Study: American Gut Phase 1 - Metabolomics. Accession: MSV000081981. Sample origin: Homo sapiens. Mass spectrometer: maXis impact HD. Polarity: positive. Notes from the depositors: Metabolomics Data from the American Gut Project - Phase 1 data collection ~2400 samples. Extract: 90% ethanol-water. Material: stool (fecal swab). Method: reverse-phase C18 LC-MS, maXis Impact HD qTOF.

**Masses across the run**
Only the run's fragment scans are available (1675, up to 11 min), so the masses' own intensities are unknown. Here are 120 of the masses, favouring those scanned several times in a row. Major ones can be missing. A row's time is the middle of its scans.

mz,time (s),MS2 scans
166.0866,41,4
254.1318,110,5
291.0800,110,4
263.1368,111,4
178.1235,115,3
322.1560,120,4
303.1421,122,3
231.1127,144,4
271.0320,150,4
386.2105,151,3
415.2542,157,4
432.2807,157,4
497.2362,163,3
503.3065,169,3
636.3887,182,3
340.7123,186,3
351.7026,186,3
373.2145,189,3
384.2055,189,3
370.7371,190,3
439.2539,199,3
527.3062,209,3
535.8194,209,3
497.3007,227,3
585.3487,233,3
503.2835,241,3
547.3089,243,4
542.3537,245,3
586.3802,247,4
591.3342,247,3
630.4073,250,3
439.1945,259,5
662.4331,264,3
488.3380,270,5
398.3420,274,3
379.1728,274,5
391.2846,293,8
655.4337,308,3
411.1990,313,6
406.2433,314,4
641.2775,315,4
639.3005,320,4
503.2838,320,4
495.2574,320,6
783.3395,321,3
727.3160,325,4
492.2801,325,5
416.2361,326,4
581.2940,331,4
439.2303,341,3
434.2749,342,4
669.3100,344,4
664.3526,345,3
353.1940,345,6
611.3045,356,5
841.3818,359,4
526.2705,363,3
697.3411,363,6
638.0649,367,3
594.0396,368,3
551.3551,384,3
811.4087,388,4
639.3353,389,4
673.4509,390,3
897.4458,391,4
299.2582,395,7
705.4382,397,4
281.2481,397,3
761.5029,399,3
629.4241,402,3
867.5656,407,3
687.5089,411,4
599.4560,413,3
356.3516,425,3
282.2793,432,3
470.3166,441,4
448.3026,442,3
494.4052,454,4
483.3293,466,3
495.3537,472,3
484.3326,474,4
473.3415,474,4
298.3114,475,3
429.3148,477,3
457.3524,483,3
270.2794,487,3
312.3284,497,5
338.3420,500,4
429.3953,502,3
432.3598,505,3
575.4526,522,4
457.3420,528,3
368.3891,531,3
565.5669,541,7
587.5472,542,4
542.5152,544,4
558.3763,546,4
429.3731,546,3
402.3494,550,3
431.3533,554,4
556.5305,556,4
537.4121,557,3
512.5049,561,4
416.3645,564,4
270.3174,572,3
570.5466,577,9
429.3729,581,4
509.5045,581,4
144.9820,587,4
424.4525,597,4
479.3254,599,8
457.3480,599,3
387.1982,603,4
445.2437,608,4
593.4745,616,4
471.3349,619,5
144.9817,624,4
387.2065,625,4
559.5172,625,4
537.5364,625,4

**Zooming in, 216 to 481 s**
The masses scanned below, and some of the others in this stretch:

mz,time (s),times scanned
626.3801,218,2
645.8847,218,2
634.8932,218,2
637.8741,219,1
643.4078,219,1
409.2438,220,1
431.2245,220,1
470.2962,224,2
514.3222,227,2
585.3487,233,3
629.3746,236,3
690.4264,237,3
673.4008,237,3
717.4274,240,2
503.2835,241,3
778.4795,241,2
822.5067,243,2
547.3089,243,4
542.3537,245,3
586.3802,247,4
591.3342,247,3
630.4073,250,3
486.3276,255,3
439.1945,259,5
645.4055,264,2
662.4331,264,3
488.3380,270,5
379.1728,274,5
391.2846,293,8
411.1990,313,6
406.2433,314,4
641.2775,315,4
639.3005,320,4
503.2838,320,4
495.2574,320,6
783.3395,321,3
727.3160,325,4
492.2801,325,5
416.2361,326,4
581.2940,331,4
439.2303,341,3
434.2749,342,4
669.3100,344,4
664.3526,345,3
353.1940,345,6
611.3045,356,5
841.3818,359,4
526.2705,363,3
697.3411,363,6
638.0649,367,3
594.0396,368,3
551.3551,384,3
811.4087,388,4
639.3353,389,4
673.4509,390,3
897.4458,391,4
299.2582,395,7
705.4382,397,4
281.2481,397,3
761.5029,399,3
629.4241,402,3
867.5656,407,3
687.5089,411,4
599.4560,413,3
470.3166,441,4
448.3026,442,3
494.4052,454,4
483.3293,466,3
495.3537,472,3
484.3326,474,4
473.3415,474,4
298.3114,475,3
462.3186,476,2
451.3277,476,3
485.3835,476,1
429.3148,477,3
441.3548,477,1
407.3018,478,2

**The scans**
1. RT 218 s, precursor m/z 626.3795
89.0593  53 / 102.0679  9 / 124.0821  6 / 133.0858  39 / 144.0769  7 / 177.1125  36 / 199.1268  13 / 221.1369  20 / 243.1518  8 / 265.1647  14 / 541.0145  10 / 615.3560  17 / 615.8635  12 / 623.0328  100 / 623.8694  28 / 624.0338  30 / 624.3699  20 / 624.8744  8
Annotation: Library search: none. Formula: undetermined. Fragments with one fitting formula: 89.0593 C4H9O2+. Commonly read as 89.0593 (polyethylene glycol unit), though other structures fit.

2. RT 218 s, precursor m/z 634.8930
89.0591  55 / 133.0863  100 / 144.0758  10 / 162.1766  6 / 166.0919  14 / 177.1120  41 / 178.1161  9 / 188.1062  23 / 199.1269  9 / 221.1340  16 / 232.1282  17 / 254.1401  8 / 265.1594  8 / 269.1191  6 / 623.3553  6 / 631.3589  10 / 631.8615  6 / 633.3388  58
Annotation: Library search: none. Formula: undetermined. Fragments with one fitting formula: 144.0758 C5H10N3O2+, 89.0591 C4H9O2+. Commonly read as 89.0591 (polyethylene glycol unit), though other structures fit.

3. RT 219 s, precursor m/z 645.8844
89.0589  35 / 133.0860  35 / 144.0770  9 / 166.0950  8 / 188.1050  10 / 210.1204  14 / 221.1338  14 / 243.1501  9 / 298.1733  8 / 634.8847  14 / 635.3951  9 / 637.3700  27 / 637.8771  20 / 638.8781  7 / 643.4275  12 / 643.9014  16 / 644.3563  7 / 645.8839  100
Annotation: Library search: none. Formula: undetermined. Fragments with one fitting formula: 89.0589 C4H9O2+. Commonly read as 89.0589 (polyethylene glycol unit), though other structures fit.

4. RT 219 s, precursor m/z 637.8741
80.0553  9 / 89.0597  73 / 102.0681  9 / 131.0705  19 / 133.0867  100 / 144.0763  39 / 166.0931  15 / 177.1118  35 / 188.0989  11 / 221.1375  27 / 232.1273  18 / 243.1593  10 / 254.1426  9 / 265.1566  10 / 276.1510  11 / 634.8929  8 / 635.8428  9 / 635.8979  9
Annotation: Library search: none. Formula: undetermined. Fragments with one fitting formula: 131.0705 C6H11O3+, 89.0597 C4H9O2+. Commonly read as 89.0597 (polyethylene glycol unit), though other structures fit.

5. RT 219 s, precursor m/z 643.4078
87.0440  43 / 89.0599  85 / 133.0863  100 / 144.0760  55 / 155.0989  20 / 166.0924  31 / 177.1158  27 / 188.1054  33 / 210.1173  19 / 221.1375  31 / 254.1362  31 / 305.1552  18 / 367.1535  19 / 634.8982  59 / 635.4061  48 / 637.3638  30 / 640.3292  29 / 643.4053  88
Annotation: Tentative composition C34H59O11+. A better scan would help confirm this. Some main peaks are unassigned, so the spectrum may be mixed.

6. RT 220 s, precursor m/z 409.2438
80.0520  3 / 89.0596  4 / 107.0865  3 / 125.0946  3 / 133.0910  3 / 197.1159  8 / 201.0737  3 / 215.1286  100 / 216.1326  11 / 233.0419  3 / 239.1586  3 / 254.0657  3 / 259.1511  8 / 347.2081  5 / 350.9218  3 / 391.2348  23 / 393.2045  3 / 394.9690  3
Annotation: C19H37O9+; most likely C19H36O9 as [M+H]+. No structure assigned. A better scan would help confirm this.
Possible structures for C19H36O9 [M+H]+ (probability):
O=C(O)CCCCCCCC(=O)OCCOCCOCCOCCOCCO (in silico), p=0.18
other, p=0.82
Annotated peaks:
215.1286 C11H19O4+
197.1159 C11H17O3+
89.0596 C4H9O2+

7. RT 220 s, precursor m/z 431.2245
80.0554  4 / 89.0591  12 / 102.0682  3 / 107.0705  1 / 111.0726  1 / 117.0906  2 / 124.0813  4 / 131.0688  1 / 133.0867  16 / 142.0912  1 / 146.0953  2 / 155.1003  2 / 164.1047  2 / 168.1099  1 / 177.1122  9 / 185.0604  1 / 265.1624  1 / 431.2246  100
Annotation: Comes out with scan 6, and the two masses fit one molecule, C19H36O9, as [M+H]+ there and [M+Na]+ here. So this ion is probably C19H36NaO9+.

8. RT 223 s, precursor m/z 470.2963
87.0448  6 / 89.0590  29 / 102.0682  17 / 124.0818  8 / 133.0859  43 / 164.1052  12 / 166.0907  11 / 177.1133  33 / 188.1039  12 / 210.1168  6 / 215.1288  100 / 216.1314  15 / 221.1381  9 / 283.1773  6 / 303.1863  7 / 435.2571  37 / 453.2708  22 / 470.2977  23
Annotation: Composition C21H44NO10+; not identified further.
Annotated peaks:
470.2977 C21H44NO10+ (precursor)
453.2708 C21H41O10+ (loss of NH3)
435.2571 C21H39O9+ (loss of H2O + NH3)
221.1381 C10H21O5+
215.1288 C14H17NO+•
89.0590 C4H9O2+
87.0448 C4H7O2+

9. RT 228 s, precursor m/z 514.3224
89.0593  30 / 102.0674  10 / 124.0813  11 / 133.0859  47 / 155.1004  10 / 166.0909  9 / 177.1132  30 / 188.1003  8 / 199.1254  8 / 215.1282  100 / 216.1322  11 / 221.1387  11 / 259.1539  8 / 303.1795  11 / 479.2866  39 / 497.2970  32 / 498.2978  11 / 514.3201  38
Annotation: C23H48NO11+; most likely C23H44O11 as [M+NH4]+. No structure assigned.
Possible structures for C23H44O11 [M+NH4]+ (probability):
O=C(O)CCCCCCCC(=O)OCCOCCOCCOCCOCCOCCOCCO (in silico), p=0.20
other, p=0.80
Annotated peaks:
514.3201 C23H48NO11+ (precursor)
497.2970 C23H45O11+ (loss of NH3)
479.2866 C23H43O10+ (loss of H2O + NH3)
259.1539 C13H23O5+
221.1387 C10H21O5+
215.1282 C11H19O4+
89.0593 C4H9O2+

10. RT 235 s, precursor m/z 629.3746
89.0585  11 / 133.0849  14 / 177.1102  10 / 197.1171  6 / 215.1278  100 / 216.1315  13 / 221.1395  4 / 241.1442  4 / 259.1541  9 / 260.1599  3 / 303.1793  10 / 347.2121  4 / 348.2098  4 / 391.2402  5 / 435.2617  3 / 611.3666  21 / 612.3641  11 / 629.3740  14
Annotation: C29H57O14+; most likely C29H56O14 as [M+H]+. No structure assigned.
Possible structures for C29H56O14 [M+H]+ (probability):
O=C(O)CCCCCCCC(=O)OCCOCCOCCOCCOCCOCCOCCOCCOCCOCCO (in silico), p=0.20
other, p=0.80
Annotated peaks:
629.3740 C29H57O14+ (precursor)
303.1793 C15H27O6+
259.1541 C13H23O5+
241.1442 C13H21O4+
215.1278 C11H19O4+
197.1171 C11H17O3+
89.0585 C4H9O2+

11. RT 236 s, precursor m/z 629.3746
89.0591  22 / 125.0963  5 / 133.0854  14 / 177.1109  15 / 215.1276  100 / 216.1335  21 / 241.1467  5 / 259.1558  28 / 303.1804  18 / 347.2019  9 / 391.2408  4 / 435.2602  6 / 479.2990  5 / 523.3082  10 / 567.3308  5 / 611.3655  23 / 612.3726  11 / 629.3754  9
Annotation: C29H57O14+; most likely C29H56O14 as [M+H]+. No structure assigned.
Possible structures for C29H56O14 [M+H]+ (probability):
O=C(O)CCCCCCCC(=O)OCCOCCOCCOCCOCCOCCOCCOCCOCCOCCO (in silico), p=0.20
other, p=0.80
Annotated peaks:
629.3754 C29H57O14+ (precursor)
611.3655 C29H55O13+ (loss of H2O)
523.3082 C25H47O11+
479.2990 C27H43O7+
435.2602 C21H39O9+
303.1804 C15H27O6+
215.1276 C11H19O4+
125.0963 C8H13O+
89.0591 C4H9O2+

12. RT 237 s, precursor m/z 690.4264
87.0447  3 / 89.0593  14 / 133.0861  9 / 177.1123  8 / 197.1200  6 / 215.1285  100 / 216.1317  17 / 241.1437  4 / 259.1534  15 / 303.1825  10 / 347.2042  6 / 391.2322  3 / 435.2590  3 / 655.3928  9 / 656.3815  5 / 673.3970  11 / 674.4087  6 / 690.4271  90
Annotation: C31H64NO15+; most likely C31H60O15 as [M+NH4]+. No structure assigned.
Possible structures for C31H60O15 [M+NH4]+ (probability):
O=C(O)CCCCCCCC(=O)OCCOCCOCCOCCOCCOCCOCCOCCOCCOCCOCCO (in silico), p=0.19
other, p=0.81
Annotated peaks:
690.4271 C31H64NO15+ (precursor)
673.3970 C31H61O15+ (loss of NH3)
656.3815 C30H58NO14+
347.2042 C17H31O7+
303.1825 C18H25NO3+•
259.1534 C13H23O5+
241.1437 C13H21O4+
215.1285 C11H19O4+
89.0593 C4H9O2+

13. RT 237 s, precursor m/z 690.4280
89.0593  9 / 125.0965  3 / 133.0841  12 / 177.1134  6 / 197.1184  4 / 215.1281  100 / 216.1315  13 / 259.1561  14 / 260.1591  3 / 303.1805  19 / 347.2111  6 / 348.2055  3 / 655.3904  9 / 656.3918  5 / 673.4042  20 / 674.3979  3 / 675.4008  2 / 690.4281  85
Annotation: C31H64NO15+; most likely C31H60O15 as [M+NH4]+. No structure assigned.
Possible structures for C31H60O15 [M+NH4]+ (probability):
O=C(O)CCCCCCCC(=O)OCCOCCOCCOCCOCCOCCOCCOCCOCCOCCOCCO (in silico), p=0.19
other, p=0.81
Annotated peaks:
690.4281 C31H64NO15+ (precursor)
655.3904 C31H59O14+ (loss of H2O + NH3)
303.1805 C15H27O6+
259.1561 C16H21NO2+•
215.1281 C11H19O4+
89.0593 C4H9O2+

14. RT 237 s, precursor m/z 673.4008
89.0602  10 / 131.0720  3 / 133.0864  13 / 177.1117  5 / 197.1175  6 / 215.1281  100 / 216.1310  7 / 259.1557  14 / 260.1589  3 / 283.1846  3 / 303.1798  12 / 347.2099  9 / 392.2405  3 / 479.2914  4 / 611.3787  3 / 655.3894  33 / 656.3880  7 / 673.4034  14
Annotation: Elutes with scan 12, and together they fit one molecule, C31H60O15, as [M+NH4]+ there and [M+H]+ here. The ion is then C31H61O15+.
Possible structures for C31H60O15 [M+H]+ (probability):
O=C(O)CCCCCCCC(=O)OCCOCCOCCOCCOCCOCCOCCOCCOCCOCCOCCO (in silico), p=0.22
other, p=0.78
Annotated peaks:
673.4034 C31H61O15+ (precursor)
655.3894 C31H59O14+ (loss of H2O)
303.1798 C15H27O6+
215.1281 C11H19O4+
197.1175 C11H17O3+
89.0602 C4H9O2+

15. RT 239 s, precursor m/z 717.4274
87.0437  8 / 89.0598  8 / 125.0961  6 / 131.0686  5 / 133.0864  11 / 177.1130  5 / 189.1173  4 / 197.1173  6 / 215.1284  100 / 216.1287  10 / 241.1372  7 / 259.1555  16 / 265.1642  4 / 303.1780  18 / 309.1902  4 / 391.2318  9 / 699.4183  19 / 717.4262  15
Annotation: C33H65O16+; most likely C33H64O16 as [M+H]+. No structure assigned.
Possible structures for C33H64O16 [M+H]+ (probability):
O=C(O)CCCCCCCC(=O)OCCOCCOCCOCCOCCOCCOCCOCCOCCOCCOCCOCCO (in silico), p=0.21
other, p=0.79
Annotated peaks:
717.4262 C33H65O16+ (precursor)
699.4183 C33H63O15+ (loss of H2O)
391.2318 C19H35O8+
309.1902 C14H29O7+
303.1780 C15H27O6+
215.1284 C11H19O4+
197.1173 C11H17O3+
125.0961 C8H13O+
89.0598 C4H9O2+
87.0437 C4H7O2+

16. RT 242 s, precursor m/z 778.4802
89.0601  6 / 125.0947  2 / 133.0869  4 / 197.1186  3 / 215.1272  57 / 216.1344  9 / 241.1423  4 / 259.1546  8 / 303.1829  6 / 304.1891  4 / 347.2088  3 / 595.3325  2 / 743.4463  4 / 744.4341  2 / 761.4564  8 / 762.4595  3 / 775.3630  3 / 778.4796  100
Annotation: C35H72NO17+; most likely C35H68O17 as [M+NH4]+. No structure assigned.
Possible structures for C35H68O17 [M+NH4]+ (probability):
O=C(O)CCCCCCCC(=O)OCCOCCOCCOCCOCCOCCOCCOCCOCCOCCOCCOCCOCCO (in silico), p=0.20
other, p=0.80
Annotated peaks:
778.4796 C35H72NO17+ (precursor)
304.1891 C18H26NO3+
303.1829 C18H25NO3+•
259.1546 C13H23O5+
241.1423 C13H21O4+
215.1272 C11H19O4+
89.0601 C4H9O2+

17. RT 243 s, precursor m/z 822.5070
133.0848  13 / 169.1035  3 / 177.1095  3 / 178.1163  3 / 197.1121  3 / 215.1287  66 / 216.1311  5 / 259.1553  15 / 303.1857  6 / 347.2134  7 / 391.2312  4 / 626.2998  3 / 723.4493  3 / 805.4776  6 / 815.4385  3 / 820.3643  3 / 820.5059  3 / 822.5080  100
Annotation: Composition C37H76NO18+; not identified further.
Annotated peaks:
805.4776 C37H73O18+ (loss of NH3)
723.4493 C36H67O14+
391.2312 C19H35O8+
259.1553 C16H21NO2+•
215.1287 C11H19O4+

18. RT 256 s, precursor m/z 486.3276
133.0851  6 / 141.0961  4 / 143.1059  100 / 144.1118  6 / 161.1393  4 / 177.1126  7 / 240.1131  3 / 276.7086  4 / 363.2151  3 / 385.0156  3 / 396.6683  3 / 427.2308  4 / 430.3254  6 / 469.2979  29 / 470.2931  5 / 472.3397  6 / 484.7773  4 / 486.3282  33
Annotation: Composition C22H48NO10+; not identified further. Another ion of the same compound would help confirm this.
Annotated peaks:
486.3282 C22H48NO10+ (precursor)
470.2931 C21H44NO10+ (loss of CH4)
469.2979 C22H45O10+ (loss of NH3)
143.1059 C8H15O2+

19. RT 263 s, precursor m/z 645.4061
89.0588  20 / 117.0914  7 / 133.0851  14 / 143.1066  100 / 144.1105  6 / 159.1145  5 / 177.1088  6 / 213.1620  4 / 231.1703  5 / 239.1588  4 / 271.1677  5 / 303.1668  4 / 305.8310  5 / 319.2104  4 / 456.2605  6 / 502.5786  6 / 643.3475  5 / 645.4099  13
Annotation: Composition C30H61O14+; not identified further.
Annotated peaks:
645.4099 C30H61O14+ (precursor)
271.1677 C18H23O2+
143.1066 C8H15O2+
117.0914 C6H13O2+
89.0588 C4H9O2+

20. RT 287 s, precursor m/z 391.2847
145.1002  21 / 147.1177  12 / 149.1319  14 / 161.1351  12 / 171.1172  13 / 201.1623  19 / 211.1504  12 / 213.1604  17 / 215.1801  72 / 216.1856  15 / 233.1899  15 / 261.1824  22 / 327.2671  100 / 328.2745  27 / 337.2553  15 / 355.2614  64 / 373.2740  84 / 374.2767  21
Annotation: Composition C24H39O4+; not identified further. Class: Steroids and steroid derivatives.
Annotated peaks:
373.2740 C24H37O3+ (loss of H2O)
355.2614 C24H35O2+ (loss of 2 H2O)
328.2745 C23H36O+•
327.2671 C23H35O+ (loss of CH2O2 + H2O)
233.1899 C16H25O+
215.1801 C16H23+
201.1623 C15H21+
171.1172 C13H15+
149.1319 C11H17+
145.1002 C11H13+

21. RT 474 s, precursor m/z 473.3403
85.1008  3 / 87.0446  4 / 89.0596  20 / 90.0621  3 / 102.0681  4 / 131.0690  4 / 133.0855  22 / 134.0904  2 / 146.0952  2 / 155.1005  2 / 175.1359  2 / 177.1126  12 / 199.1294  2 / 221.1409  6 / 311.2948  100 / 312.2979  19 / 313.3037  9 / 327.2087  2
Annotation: [M+Na]+ of C31H46O2; a weak lead is Phylloquinone, CC(=CCC1=C(C)C(=O)c2ccccc2C1=O)CCCC(C)CCCC(C)CCCC(C)C or something close to it. A better scan would help confirm this.
Annotated peaks:
311.2948 C20H39O2+
87.0446 C4H7O2+

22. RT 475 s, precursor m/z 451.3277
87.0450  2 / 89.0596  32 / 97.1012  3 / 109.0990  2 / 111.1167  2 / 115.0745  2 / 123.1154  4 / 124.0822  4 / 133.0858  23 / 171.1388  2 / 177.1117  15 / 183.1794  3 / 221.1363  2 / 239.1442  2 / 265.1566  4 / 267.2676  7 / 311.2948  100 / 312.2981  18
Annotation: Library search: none. Ranked ion formulas (unconfirmed): C23H47O8+, score 0.27. Fragments with one fitting formula: 89.0596 C4H9O2+. Commonly read as 89.0596 (polyethylene glycol unit), though other structures fit.

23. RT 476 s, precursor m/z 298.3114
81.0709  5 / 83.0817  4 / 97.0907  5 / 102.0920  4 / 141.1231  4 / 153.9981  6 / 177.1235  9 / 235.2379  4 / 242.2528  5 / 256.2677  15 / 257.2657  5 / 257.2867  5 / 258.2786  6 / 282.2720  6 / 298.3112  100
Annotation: Composition C19H40NO+; not identified further. A better scan would help confirm this.

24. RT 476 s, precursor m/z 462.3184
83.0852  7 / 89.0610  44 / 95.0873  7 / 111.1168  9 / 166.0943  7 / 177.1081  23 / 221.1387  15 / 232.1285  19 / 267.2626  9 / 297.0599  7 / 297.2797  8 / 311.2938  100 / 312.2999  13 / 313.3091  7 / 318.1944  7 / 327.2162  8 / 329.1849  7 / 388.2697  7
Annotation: Tentative composition C27H44NO5+. A better scan would help confirm this.
Possible structures for C27H40O5 [M+NH4]+ (probability):
Nummularogenin, CC1CCC2(OC1)OC1CC3C4CCC5CC(O)C(=O)CC5(C)C4CC(=O)C3(C)C1C2C, p=0.07
CC1CCC2(OC1)OC1CC3C4CCC5CC(O)CCC5(C)C4C(=O)C(=O)C3(C)C1C2C, p=0.06
Kammogenin, CC1CCC2(OC1)OC1CC3C4CC=C5CC(O)C(O)CC5(C)C4CC(=O)C3(C)C1C2C, p=0.05
CC1COC2(OC3CC4C5CCC6CC(O)CCC6(C)C5CC(=O)C4(C)C3C2C)C(=O)C1, p=0.03
other, p=0.79
Annotated peaks:
327.2162 C18H31O5+
311.2938 C20H39O2+
297.2797 C19H37O2+
111.1168 C8H15+
83.0852 C6H11+

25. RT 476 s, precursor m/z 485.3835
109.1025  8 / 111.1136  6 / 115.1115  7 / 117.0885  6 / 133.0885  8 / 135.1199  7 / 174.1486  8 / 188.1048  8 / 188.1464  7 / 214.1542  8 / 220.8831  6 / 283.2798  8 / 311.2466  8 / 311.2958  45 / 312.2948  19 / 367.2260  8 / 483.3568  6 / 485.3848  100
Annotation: Tentative composition C28H53O6+.

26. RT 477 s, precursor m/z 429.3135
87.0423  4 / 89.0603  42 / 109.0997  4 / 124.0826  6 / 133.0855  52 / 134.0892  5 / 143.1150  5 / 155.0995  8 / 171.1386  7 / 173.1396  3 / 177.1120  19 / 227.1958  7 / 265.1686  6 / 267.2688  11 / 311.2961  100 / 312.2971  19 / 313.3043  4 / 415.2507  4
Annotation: Tentative composition C26H41N2O3+. A better scan would help confirm this.

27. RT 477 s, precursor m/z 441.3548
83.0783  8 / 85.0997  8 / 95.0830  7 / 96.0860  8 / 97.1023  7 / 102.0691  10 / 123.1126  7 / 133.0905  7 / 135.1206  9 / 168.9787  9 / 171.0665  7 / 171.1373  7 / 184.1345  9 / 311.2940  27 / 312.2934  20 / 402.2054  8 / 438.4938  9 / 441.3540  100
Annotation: Tentative composition C26H49O5+. A better scan would help confirm this.

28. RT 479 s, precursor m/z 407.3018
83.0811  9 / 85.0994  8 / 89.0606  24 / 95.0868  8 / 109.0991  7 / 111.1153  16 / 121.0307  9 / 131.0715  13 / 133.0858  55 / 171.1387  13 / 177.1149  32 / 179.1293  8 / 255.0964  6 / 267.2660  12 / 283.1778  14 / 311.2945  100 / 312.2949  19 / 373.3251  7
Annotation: Tentative composition C21H43O7+. A better scan would help confirm this.
Annotated peaks:
311.2945 C20H39O2+ (loss of CH4O5)
171.1387 C10H19O2+

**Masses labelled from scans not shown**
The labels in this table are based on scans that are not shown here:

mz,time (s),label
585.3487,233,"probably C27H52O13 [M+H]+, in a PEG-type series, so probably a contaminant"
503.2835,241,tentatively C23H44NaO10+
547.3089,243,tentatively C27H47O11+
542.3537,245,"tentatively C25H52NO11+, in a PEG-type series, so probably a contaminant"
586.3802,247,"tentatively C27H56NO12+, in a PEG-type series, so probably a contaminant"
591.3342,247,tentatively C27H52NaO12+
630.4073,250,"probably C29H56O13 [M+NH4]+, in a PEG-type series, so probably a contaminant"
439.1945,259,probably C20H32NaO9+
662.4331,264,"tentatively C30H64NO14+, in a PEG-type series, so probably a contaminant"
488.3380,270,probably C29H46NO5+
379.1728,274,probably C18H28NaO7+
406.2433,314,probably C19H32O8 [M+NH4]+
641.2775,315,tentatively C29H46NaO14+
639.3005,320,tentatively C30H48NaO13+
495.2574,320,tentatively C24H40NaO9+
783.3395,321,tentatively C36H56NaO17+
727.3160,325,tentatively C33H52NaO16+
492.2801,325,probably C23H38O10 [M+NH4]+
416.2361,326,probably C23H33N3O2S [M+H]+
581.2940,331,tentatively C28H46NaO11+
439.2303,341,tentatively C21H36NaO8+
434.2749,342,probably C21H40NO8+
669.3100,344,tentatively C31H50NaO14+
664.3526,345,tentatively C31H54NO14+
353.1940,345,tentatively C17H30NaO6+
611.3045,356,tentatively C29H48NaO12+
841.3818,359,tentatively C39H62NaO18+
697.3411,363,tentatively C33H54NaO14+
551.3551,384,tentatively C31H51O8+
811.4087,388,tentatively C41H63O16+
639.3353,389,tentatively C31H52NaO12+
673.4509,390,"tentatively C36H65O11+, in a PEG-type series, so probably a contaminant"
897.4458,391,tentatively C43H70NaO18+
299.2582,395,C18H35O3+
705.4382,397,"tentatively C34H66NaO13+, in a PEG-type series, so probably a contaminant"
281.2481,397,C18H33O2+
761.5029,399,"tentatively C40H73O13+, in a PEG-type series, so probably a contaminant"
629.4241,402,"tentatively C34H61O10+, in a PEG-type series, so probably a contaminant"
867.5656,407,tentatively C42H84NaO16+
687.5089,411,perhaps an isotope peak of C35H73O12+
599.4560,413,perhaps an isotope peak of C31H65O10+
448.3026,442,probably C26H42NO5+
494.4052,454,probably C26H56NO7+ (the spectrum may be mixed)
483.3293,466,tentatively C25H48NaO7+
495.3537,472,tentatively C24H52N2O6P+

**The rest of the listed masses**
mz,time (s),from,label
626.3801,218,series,"probably a PEG-type polymer or detergent, one of a series with steps of C2H4O"
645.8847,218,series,"probably a PEG-type polymer or detergent, one of a series with steps of C2H4O"
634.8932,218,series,"probably a PEG-type polymer or detergent, one of a series with steps of C2H4O"
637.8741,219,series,"probably a PEG-type polymer or detergent, one of a series with steps of C2H4O"
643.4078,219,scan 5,tentatively C34H59O11+ (the spectrum may be mixed)
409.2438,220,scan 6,probably C19H36O9 [M+H]+
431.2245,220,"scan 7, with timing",probably [M+Na]+ of the molecule that gives 409.2438 (C19H36O9)
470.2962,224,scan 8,C21H44NO10+
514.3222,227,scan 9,probably C23H44O11 [M+NH4]+
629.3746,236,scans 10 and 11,"probably C29H56O14 [M+H]+, in a PEG-type series, so probably a contaminant"
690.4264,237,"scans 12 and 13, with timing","probably [M+NH4]+ of the molecule that gives 673.4008 (C31H60O15), in a PEG-type series, so probably a contaminant"
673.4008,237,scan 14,"probably C31H60O15 [M+H]+, in a PEG-type series, so probably a contaminant"
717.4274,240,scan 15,"probably C33H64O16 [M+H]+, in a PEG-type series, so probably a contaminant"
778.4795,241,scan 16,"probably C35H68O17 [M+NH4]+, in a PEG-type series, so probably a contaminant"
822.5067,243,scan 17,"C37H76NO18+, in a PEG-type series, so probably a contaminant"
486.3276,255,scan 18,"probably C22H48NO10+, in a PEG-type series, so probably a contaminant"
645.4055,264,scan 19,"C30H61O14+, in a PEG-type series, so probably a contaminant"
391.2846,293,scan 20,C24H39O4+
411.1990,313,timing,probably [M+Na]+ of the molecule that gives 406.2433 (C19H32O8)
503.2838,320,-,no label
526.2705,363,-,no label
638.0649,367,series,"probably a PEG-type polymer or detergent, one of a series with steps of C2H4O"
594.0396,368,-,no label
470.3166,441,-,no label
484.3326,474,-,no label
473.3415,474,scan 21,"tentatively Phylloquinone or an isomer, C31H46O2 [M+Na]+, though it lies in a PEG-type series"
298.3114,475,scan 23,probably C19H40NO+
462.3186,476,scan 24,tentatively C27H44NO5+
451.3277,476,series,"probably a PEG-type polymer or detergent, one of a series with steps of C2H4O"
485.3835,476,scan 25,tentatively C28H53O6+
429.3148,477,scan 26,tentatively C26H41N2O3+
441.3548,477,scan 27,tentatively C26H49O5+
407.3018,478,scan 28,"tentatively C21H43O7+, in a PEG-type series, so probably a contaminant"

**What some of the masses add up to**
- At 220 s, 2 masses probably come from one molecule, C19H36O9: 409.2438 [M+H]+ and 431.2245 [M+Na]+.
- At 237 s, 2 masses probably come from one molecule, C31H60O15, in a PEG-type series, so probably a contaminant: 673.4008 [M+H]+ and 690.4264 [M+NH4]+.
- At 314 s, 2 masses probably come from one molecule, C19H32O8: 406.2433 [M+NH4]+ and 411.1990 [M+Na]+.